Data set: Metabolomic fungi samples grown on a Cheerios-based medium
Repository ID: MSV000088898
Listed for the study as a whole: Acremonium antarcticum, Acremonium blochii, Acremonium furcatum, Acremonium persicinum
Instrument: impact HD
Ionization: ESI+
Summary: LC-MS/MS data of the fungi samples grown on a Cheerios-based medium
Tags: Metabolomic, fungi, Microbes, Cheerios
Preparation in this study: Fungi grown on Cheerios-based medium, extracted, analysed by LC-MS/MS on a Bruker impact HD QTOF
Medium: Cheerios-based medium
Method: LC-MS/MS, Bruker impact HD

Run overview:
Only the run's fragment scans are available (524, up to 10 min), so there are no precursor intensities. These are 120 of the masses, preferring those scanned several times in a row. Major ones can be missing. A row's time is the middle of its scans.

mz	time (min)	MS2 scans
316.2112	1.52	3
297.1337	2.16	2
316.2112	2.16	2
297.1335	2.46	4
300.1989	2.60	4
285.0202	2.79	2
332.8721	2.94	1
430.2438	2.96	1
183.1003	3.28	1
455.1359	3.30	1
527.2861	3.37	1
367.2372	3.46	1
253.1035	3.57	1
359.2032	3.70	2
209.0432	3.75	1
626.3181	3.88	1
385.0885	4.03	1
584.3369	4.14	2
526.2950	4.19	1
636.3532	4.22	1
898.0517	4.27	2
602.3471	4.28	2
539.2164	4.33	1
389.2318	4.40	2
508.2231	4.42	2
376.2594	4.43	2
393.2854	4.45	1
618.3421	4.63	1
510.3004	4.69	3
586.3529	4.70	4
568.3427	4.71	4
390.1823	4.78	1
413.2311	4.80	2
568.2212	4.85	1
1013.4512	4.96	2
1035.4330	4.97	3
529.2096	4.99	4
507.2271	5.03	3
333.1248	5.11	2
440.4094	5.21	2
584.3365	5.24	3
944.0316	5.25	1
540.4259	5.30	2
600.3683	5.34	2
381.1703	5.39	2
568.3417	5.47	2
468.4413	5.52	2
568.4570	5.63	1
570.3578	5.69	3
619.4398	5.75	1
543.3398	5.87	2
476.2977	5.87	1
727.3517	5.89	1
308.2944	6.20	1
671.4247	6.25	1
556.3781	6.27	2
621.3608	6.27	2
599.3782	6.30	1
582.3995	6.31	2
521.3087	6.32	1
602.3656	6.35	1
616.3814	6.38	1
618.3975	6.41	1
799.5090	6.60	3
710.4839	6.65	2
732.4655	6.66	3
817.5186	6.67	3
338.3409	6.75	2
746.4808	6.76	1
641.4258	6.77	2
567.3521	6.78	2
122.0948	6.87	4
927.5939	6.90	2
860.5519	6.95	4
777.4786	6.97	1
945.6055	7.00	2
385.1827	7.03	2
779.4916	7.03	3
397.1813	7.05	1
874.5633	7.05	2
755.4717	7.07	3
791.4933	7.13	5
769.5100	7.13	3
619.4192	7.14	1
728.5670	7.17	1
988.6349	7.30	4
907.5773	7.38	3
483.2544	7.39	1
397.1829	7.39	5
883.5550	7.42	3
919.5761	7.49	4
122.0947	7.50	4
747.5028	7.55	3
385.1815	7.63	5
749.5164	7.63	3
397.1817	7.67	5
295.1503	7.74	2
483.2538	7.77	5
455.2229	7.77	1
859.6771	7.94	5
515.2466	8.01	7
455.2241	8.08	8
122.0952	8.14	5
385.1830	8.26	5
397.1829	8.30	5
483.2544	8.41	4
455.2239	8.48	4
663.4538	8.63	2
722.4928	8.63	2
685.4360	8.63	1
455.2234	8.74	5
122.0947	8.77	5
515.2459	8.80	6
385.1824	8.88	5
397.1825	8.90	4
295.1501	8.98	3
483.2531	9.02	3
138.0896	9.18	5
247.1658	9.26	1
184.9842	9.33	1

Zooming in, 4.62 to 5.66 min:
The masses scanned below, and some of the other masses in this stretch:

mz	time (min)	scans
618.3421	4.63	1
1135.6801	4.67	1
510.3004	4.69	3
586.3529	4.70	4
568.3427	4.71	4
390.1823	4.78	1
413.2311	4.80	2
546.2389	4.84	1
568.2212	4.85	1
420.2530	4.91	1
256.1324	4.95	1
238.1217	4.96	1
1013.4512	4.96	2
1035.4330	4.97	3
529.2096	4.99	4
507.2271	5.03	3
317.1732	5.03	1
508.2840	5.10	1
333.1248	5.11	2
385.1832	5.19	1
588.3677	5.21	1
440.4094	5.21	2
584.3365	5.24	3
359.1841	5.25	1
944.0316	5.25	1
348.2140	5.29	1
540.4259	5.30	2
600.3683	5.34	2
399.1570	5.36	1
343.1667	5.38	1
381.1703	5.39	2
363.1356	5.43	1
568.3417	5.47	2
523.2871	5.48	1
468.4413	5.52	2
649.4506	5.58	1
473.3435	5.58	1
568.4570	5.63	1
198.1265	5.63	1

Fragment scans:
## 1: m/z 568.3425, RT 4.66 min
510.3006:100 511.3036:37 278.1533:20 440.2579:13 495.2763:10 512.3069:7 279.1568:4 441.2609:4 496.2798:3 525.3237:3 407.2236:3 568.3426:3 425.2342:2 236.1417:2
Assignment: Ranked ion formulas (unconfirmed): C37H46NO4+, score 0.18.

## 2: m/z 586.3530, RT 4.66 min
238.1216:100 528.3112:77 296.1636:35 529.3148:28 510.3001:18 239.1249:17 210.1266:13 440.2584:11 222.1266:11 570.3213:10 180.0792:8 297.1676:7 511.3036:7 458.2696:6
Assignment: Ranked ion formulas (unconfirmed): C37H48NO5+, score 0.76. Under C37H48NO5+: assigned ions: 570.3213 C36H44NO5+, 528.3112 C34H42NO4+, 510.3001 C34H40NO3+, 440.2584 C30H34NO2+, 296.1636 C19H22NO2+, 238.1216 C16H16NO+, 222.1266 C16H16N+, 210.1266 C15H16N+, 180.0792 C13H10N+.

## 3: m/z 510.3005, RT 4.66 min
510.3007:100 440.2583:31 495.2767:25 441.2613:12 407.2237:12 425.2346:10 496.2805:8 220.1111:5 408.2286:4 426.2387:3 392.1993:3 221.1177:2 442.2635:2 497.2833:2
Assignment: Ranked ion formulas (unconfirmed): C34H40NO3+, score 0.10.

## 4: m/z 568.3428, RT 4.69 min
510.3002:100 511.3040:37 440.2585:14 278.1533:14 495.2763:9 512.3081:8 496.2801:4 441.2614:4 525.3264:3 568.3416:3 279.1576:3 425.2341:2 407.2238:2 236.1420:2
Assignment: Ranked ion formulas (unconfirmed): C37H46NO4+, score 0.40.

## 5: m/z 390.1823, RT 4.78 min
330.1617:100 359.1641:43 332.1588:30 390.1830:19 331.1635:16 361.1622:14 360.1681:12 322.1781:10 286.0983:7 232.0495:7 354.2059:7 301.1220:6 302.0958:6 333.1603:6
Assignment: Ranked ion formulas (unconfirmed): C20H25FN3O4+, score 0.19.

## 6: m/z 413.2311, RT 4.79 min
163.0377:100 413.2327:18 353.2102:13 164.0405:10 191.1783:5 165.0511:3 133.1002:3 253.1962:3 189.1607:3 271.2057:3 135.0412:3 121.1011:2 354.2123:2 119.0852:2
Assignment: [M+H-H2O]+ of C25H34O6; a weak lead is Stachybotrysin B, CC(=O)OC1CCC2(C)C(CCC(C)C23Cc2c(O)cc(CO)c(C=O)c2O3)C1(C)C or something close to it.
Fragment ions:
- 413.2327: C25H33O5+ precursor
- 353.2102: C23H29O3+ loss of C2H4O2
- 191.1783: C14H23+
- 163.0377: C9H7O3+
Ranked candidates for C25H34O6 [M+H-H2O]+:
- Stachybotrysin B, CC(=O)OC1CCC2(C)C(CCC(C)C23Cc2c(O)cc(CO)c(C=O)c2O3)C1(C)C (6%)
- Myrothecisin C, CC(=O)OC1CC=C2C(CCC(C)C2(C)Cc2c(O)cc(CO)c(C=O)c2O)C1(C)C (5%)
- not listed (89%)

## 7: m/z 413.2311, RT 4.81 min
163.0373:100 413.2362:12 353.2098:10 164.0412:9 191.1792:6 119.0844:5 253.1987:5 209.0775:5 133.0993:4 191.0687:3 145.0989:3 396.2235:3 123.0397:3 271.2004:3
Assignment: [M+H-H2O]+ of C25H34O6; a weak lead is Stachybotrysin B, CC(=O)OC1CCC2(C)C(CCC(C)C23Cc2c(O)cc(CO)c(C=O)c2O3)C1(C)C or something close to it.
Fragment ions:
- 353.2098: C23H29O3+ loss of C2H4O2
- 191.1792: C14H23+
- 163.0373: C9H7O3+
- 119.0844: C9H11+
Ranked candidates for C25H34O6 [M+H-H2O]+:
- Stachybotrysin B, CC(=O)OC1CCC2(C)C(CCC(C)C23Cc2c(O)cc(CO)c(C=O)c2O3)C1(C)C (6%)
- Myrothecisin C, CC(=O)OC1CC=C2C(CCC(C)C2(C)Cc2c(O)cc(CO)c(C=O)c2O)C1(C)C (5%)
- not listed (89%)

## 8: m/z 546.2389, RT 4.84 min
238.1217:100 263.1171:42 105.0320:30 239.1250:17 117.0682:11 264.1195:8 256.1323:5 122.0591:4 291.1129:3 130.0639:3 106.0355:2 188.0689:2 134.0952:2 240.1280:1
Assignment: The ion is C34H32N3O4+.
Fragment ions:
- 263.1171: C17H15N2O+
- 256.1323: C16H18NO2+
- 238.1217: C16H16NO+
- 122.0591: C7H8NO+
- 117.0682: C9H9+
- 105.0320: C7H5O+

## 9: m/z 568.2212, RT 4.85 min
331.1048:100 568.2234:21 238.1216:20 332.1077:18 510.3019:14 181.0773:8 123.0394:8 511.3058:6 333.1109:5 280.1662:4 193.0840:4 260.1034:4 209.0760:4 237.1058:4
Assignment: C34H31N3NaO4+; most likely C34H31N3O4 as [M+Na]+. No structure assigned. This ion alone may not settle the call.
Fragment ions:
- 238.1216: C16H16NO+
- 193.0840: C11H13O3+

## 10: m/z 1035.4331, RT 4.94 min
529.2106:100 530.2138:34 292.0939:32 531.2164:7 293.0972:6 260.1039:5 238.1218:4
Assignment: The ion is C64H60N4NaO8+. Some main peaks are unassigned, so the spectrum may be mixed.

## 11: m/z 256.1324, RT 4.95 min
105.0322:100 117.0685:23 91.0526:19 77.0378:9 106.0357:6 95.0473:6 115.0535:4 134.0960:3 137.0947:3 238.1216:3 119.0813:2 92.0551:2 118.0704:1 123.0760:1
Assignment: The ion is C16H18NO2+. Class: Benzene and substituted derivatives.
Fragment ions:
- 117.0685: C9H9+
- 115.0535: C9H7+
- 105.0322: C7H5O+
- 95.0473: C6H7O+
- 91.0526: C7H7+
- 77.0378: C6H5+

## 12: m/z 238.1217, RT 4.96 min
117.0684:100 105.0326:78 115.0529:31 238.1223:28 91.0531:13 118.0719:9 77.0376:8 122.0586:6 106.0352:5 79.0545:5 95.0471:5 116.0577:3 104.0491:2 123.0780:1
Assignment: The ion is C16H16NO+.
Fragment ions:
- 238.1223: C16H16NO+ precursor
- 122.0586: C7H8NO+
- 117.0684: C9H9+
- 115.0529: C9H7+
- 105.0326: C7H5O+
- 95.0471: C6H7O+
- 91.0531: C7H7+
- 79.0545: C6H7+
- 77.0376: C6H5+

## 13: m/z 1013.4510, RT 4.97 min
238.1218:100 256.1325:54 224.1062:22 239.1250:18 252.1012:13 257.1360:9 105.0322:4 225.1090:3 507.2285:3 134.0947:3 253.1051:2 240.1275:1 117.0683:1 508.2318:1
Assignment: The ion is C64H61N4O8+. Class: Carboxylic acids and derivatives.
Fragment ions:
- 256.1325: C16H18NO2+
- 252.1012: C16H14NO2+
- 238.1218: C16H16NO+
- 224.1062: C15H14NO+

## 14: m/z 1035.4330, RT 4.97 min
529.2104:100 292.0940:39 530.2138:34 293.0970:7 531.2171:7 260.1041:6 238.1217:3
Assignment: The ion is C64H60N4NaO8+. Some main peaks are unassigned, so the spectrum may be mixed.

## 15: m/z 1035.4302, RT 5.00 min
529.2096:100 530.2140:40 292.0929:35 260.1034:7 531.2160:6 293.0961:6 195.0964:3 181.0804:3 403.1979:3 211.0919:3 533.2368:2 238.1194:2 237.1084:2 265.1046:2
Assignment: The ion is C64H60N4NaO8+. Some main peaks are unassigned, so the spectrum may be mixed.

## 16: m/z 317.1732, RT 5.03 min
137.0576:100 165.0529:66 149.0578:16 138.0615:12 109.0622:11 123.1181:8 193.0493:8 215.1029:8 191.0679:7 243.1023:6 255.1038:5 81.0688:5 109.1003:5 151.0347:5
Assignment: Formula C19H24O4, ion [M+H]+. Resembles 6-[(3E,5E,7S)-5,7-dimethyl-2-oxonona-3,5-dienyl]-2,4-dihydroxy-3-methylbenzaldehyde (CCC(C)C=C(C)C=CC(=O)Cc1cc(O)c(C)c(O)c1C=O) but not peak for peak; possibly an isomer. Ambiguous: CCC(C)=CC(C)=CCC(=O)Cc1cc(O)c(C)c(O)c1C=O fits too. Belongs to Organic oxygen compounds / Organooxygen compounds.
Fragment ions:
- 193.0493: C10H9O4+
- 191.0679: C11H11O3+
- 165.0529: C9H9O3+
- 149.0578: C9H9O2+
- 137.0576: C8H9O2+
- 109.1003: C8H13+
- 81.0688: C6H9+

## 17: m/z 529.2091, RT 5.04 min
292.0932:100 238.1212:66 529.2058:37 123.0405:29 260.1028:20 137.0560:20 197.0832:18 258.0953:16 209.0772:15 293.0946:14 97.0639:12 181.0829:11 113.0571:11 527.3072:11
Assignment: Likely Asperphenamate, O=C(NC(COC(=O)C(Cc1ccccc1)NC(=O)c1ccccc1)Cc1ccccc1)c1ccccc1 (C32H30N2O4, [M+Na]+).
Fragment ions:
- 529.2058: C32H30N2NaO4+ precursor
- 238.1212: C16H16NO+ from *CC(Cc1ccccc1)NC(=O)c1ccccc1
- 137.0560: C6H10NaO2+
- 113.0571: C4H10NaO2+
- 97.0639: C6H9O+
Ranked candidates for C32H30N2O4 [M+Na]+:
- Asperphenamate, O=C(NC(COC(=O)C(Cc1ccccc1)NC(=O)c1ccccc1)Cc1ccccc1)c1ccccc1 (86%)
- not listed (14%)

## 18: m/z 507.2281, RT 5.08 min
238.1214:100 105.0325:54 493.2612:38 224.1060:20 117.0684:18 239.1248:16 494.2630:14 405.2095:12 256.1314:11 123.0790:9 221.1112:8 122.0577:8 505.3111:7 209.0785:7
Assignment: Comes out with scan 17, and together they fit one molecule, C32H30N2O4, as [M+Na]+ there and [M+H]+ here. Likely Asperphenamate, O=C(NC(COC(=O)C(Cc1ccccc1)NC(=O)c1ccccc1)Cc1ccccc1)c1ccccc1 (C32H30N2O4, [M+H]+). Class: Carboxylic acids and derivatives.
Fragment ions:
- 256.1314: C16H18NO2+
- 238.1214: C16H16NO+ from *CC(Cc1ccccc1)NC(=O)c1ccccc1
- 224.1060: C15H14NO+ from *C(Cc1ccccc1)NC(=O)c1ccccc1
- 123.0790: C8H11O+
- 117.0684: C9H9+
- 105.0325: C7H5O+ benzoyl
Ranked candidates for C32H30N2O4 [M+H]+:
- Asperphenamate, O=C(NC(COC(=O)C(Cc1ccccc1)NC(=O)c1ccccc1)Cc1ccccc1)c1ccccc1 (79%)
- not listed (21%)

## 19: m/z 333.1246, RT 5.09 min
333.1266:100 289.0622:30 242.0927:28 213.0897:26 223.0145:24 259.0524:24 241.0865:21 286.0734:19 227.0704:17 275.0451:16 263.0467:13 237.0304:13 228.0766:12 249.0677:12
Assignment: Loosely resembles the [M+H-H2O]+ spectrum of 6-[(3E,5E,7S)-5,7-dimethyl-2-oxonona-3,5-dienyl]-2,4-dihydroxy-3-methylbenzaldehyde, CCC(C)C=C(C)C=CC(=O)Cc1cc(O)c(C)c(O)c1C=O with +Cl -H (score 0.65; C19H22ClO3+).

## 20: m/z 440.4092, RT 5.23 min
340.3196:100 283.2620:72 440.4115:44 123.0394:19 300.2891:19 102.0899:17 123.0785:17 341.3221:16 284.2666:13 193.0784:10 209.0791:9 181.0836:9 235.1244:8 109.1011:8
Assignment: Ion formula probably C27H54NO3+. A better scan would help confirm this.
Fragment ions:
- 440.4115: C27H54NO3+ precursor
- 340.3196: C21H42NO2+
- 300.2891: C18H38NO2+
- 283.2620: C18H35O2+
- 123.0785: C8H11O+
- 109.1011: C8H13+

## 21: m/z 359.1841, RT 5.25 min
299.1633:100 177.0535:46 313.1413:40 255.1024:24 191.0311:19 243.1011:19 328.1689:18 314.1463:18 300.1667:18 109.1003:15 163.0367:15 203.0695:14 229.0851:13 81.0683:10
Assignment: C21H27O5+; most likely C21H26O5 as [M+H]+. No structure assigned.
Fragment ions:
- 313.1413: C19H21O4+ loss of C2H6O
- 299.1633: C19H23O3+ loss of C2H4O2
- 243.1011: C15H15O3+
- 229.0851: C14H13O3+
- 203.0695: C12H11O3+
- 191.0311: C10H7O4+
- 177.0535: C10H9O3+
- 163.0367: C9H7O3+
- 109.1003: C8H13+
- 81.0683: C6H9+

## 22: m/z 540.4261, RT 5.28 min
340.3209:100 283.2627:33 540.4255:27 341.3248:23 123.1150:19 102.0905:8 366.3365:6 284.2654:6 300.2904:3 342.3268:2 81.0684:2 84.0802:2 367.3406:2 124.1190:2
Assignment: C31H58NO6+; most likely C31H57NO6 as [M+H]+. No structure assigned. Class: Fatty Acyls.
Fragment ions:
- 540.4255: C31H58NO6+ precursor
- 366.3365: C23H44NO2+
- 340.3209: C21H42NO2+
- 283.2627: C18H35O2+
- 123.1150: C9H15+
- 102.0905: C5H12NO+
Ranked candidates for C31H57NO6 [M+H]+:
- CCCCCCCCCCCCCCCC(=O)OCCN1C(C)(C)CC(OC(=O)CCC(=O)O)CC1(C)C (in silico) (23%)
- not listed (77%)

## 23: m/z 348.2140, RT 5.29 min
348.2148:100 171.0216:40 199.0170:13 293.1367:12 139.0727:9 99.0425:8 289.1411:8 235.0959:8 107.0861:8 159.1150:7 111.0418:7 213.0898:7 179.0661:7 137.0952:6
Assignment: C18H31NNaO4+; most likely C18H31NO4 as [M+Na]+. No structure assigned. This ion alone may not settle the call.
Fragment ions:
- 348.2148: C18H31NNaO4+ precursor
- 289.1411: C15H22NaO4+ loss of C3H9N
- 179.0661: C8H12NaO3+
- 159.1150: C12H15+
- 139.0727: C6H12NaO2+
- 137.0952: C9H13O+
- 111.0418: C4H8NaO2+
- 107.0861: C8H11+
- 99.0425: C5H7O2+

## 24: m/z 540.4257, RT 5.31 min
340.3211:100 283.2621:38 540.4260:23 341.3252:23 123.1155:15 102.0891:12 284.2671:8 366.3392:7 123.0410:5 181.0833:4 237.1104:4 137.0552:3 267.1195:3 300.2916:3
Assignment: C31H58NO6+; most likely C31H57NO6 as [M+H]+. No structure assigned. Class: Fatty Acyls.
Fragment ions:
- 540.4260: C31H58NO6+ precursor
- 340.3211: C21H42NO2+
- 283.2621: C18H35O2+
- 123.1155: C9H15+
Ranked candidates for C31H57NO6 [M+H]+:
- CCCCCCCCCCCCCCCC(=O)OCCN1C(C)(C)CC(OC(=O)CCC(=O)O)CC1(C)C (in silico) (23%)
- not listed (77%)

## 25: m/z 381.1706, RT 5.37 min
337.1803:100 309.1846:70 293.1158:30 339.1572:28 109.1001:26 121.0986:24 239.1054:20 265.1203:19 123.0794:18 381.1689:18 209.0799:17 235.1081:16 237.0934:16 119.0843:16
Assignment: C23H25O5+; most likely C23H24O5 as [M+H]+. No structure assigned. A better scan would help confirm this.
Fragment ions:
- 381.1689: C23H25O5+ precursor
- 339.1572: C21H23O4+ loss of C2H2O
- 309.1846: C21H25O2+ loss of C2O3
- 293.1158: C19H17O3+ loss of C4H8O2
- 265.1203: C18H17O2+
- 239.1054: C16H15O2+
- 235.1081: C17H15O+
- 123.0794: C8H11O+
- 119.0843: C9H11+
- 109.1001: C8H13+
Ranked candidates for C23H24O5 [M+H]+:
- rotiorin, CCC(C)C=C(C)C=CC1=CC2=CC3=C(C(C)=O)C(=O)OC3(C)C(=O)C2=CO1 (16%)
- CCC(C)C=C(C)C=CC1=CC2=CC(=O)C3(C)OC(=O)C(C(C)=O)=C3C2=CO1 (4%)
- not listed (80%)

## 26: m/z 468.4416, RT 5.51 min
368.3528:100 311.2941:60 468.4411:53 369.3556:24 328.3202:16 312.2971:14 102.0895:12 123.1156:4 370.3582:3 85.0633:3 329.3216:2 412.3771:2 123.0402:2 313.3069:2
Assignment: The ion is C29H58NO3+.

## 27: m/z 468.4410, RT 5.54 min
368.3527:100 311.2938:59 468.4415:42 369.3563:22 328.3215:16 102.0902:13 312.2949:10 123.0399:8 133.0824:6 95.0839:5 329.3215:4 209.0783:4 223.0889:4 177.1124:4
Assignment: Ion formula probably C29H58NO3+. A better scan would help confirm this.

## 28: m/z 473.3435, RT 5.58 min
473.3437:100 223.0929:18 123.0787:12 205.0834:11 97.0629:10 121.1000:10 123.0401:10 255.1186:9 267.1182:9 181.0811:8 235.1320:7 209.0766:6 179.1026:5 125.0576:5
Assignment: Low-mass fragments fit 121.1000 C9H13+.

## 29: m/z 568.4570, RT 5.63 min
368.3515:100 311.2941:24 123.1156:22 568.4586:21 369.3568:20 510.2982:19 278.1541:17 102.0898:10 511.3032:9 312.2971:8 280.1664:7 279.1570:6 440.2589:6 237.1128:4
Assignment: C33H62NO6+; most likely C33H61NO6 as [M+H]+. No structure assigned.
Fragment ions:
- 568.4586: C33H62NO6+ precursor
- 368.3515: C23H46NO2+
- 311.2941: C20H39O2+
- 280.1664: C19H22NO+
- 123.1156: C9H15+
- 102.0898: C5H12NO+
Ranked candidates for C33H61NO6 [M+H]+:
- CCCCCCCCCCCCCCCCCC(=O)OCCN1C(C)(C)CC(OC(=O)CCC(=O)O)CC1(C)C (in silico) (21%)
- not listed (79%)

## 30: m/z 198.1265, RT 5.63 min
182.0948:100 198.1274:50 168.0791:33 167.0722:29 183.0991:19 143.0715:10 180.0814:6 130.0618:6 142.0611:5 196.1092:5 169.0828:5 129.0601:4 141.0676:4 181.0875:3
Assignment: C14H16N+; most likely C14H15N as [M+H]+. No structure assigned.
Fragment ions:
- 198.1274: C14H16N+ precursor
- 182.0948: C13H12N+ loss of CH4
- 168.0791: C12H10N+ loss of C2H6

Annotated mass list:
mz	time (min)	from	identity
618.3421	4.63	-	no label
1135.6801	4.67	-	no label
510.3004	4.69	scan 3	no label
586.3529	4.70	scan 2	no label
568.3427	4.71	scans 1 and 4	no label
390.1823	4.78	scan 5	no label
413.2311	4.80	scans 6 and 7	tentatively Stachybotrysin B or an isomer, C25H34O6 [M+H-H2O]+
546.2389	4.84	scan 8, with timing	probably [M+H]+ of the molecule that gives 568.2212 (C34H31N3O4)
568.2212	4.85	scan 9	probably C34H31N3O4 [M+Na]+
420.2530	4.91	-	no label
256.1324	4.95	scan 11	C16H18NO2+
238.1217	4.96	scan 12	C16H16NO+
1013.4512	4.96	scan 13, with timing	probably [2M+H]+ of the molecule that gives 507.2271 (likely Asperphenamate)
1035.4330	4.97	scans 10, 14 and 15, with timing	probably [2M+Na]+ of the molecule that gives 507.2271 (likely Asperphenamate)
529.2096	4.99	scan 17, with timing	probably [M+Na]+ of the molecule that gives 507.2271 (likely Asperphenamate)
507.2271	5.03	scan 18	likely Asperphenamate, C32H30N2O4 [M+H]+
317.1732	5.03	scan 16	tentatively 6-[(3E,5E,7S)-5,7-dimethyl-2-oxonona-3,5-dienyl]-2,4-dihydroxy-3-methylbenzaldehyde or an isomer, C19H24O4 [M+H]+
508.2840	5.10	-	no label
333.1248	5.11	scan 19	no label
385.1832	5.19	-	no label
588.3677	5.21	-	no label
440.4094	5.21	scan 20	tentatively C27H54NO3+
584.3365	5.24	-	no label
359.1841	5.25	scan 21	probably C21H26O5 [M+H]+
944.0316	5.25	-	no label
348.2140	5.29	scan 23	probably C18H31NO4 [M+Na]+
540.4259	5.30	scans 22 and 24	probably C31H57NO6 [M+H]+
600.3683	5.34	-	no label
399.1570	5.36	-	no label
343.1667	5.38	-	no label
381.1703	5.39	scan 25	probably C23H24O5 [M+H]+
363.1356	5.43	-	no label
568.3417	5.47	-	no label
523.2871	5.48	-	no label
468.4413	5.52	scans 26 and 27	probably C29H58NO3+
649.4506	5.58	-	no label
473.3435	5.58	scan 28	no label
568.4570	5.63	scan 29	probably C33H61NO6 [M+H]+
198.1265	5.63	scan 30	probably C14H15N [M+H]+

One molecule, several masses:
- At 4.85 min, 2 masses probably come from one molecule, C34H31N3O4: 568.2212 [M+Na]+ and 546.2389 [M+H]+.
- At 5.03 min, 4 masses probably come from one molecule, likely Asperphenamate (C32H30N2O4): 507.2271 [M+H]+, 529.2096 [M+Na]+, 1013.4512 [2M+H]+ and 1035.4330 [2M+Na]+.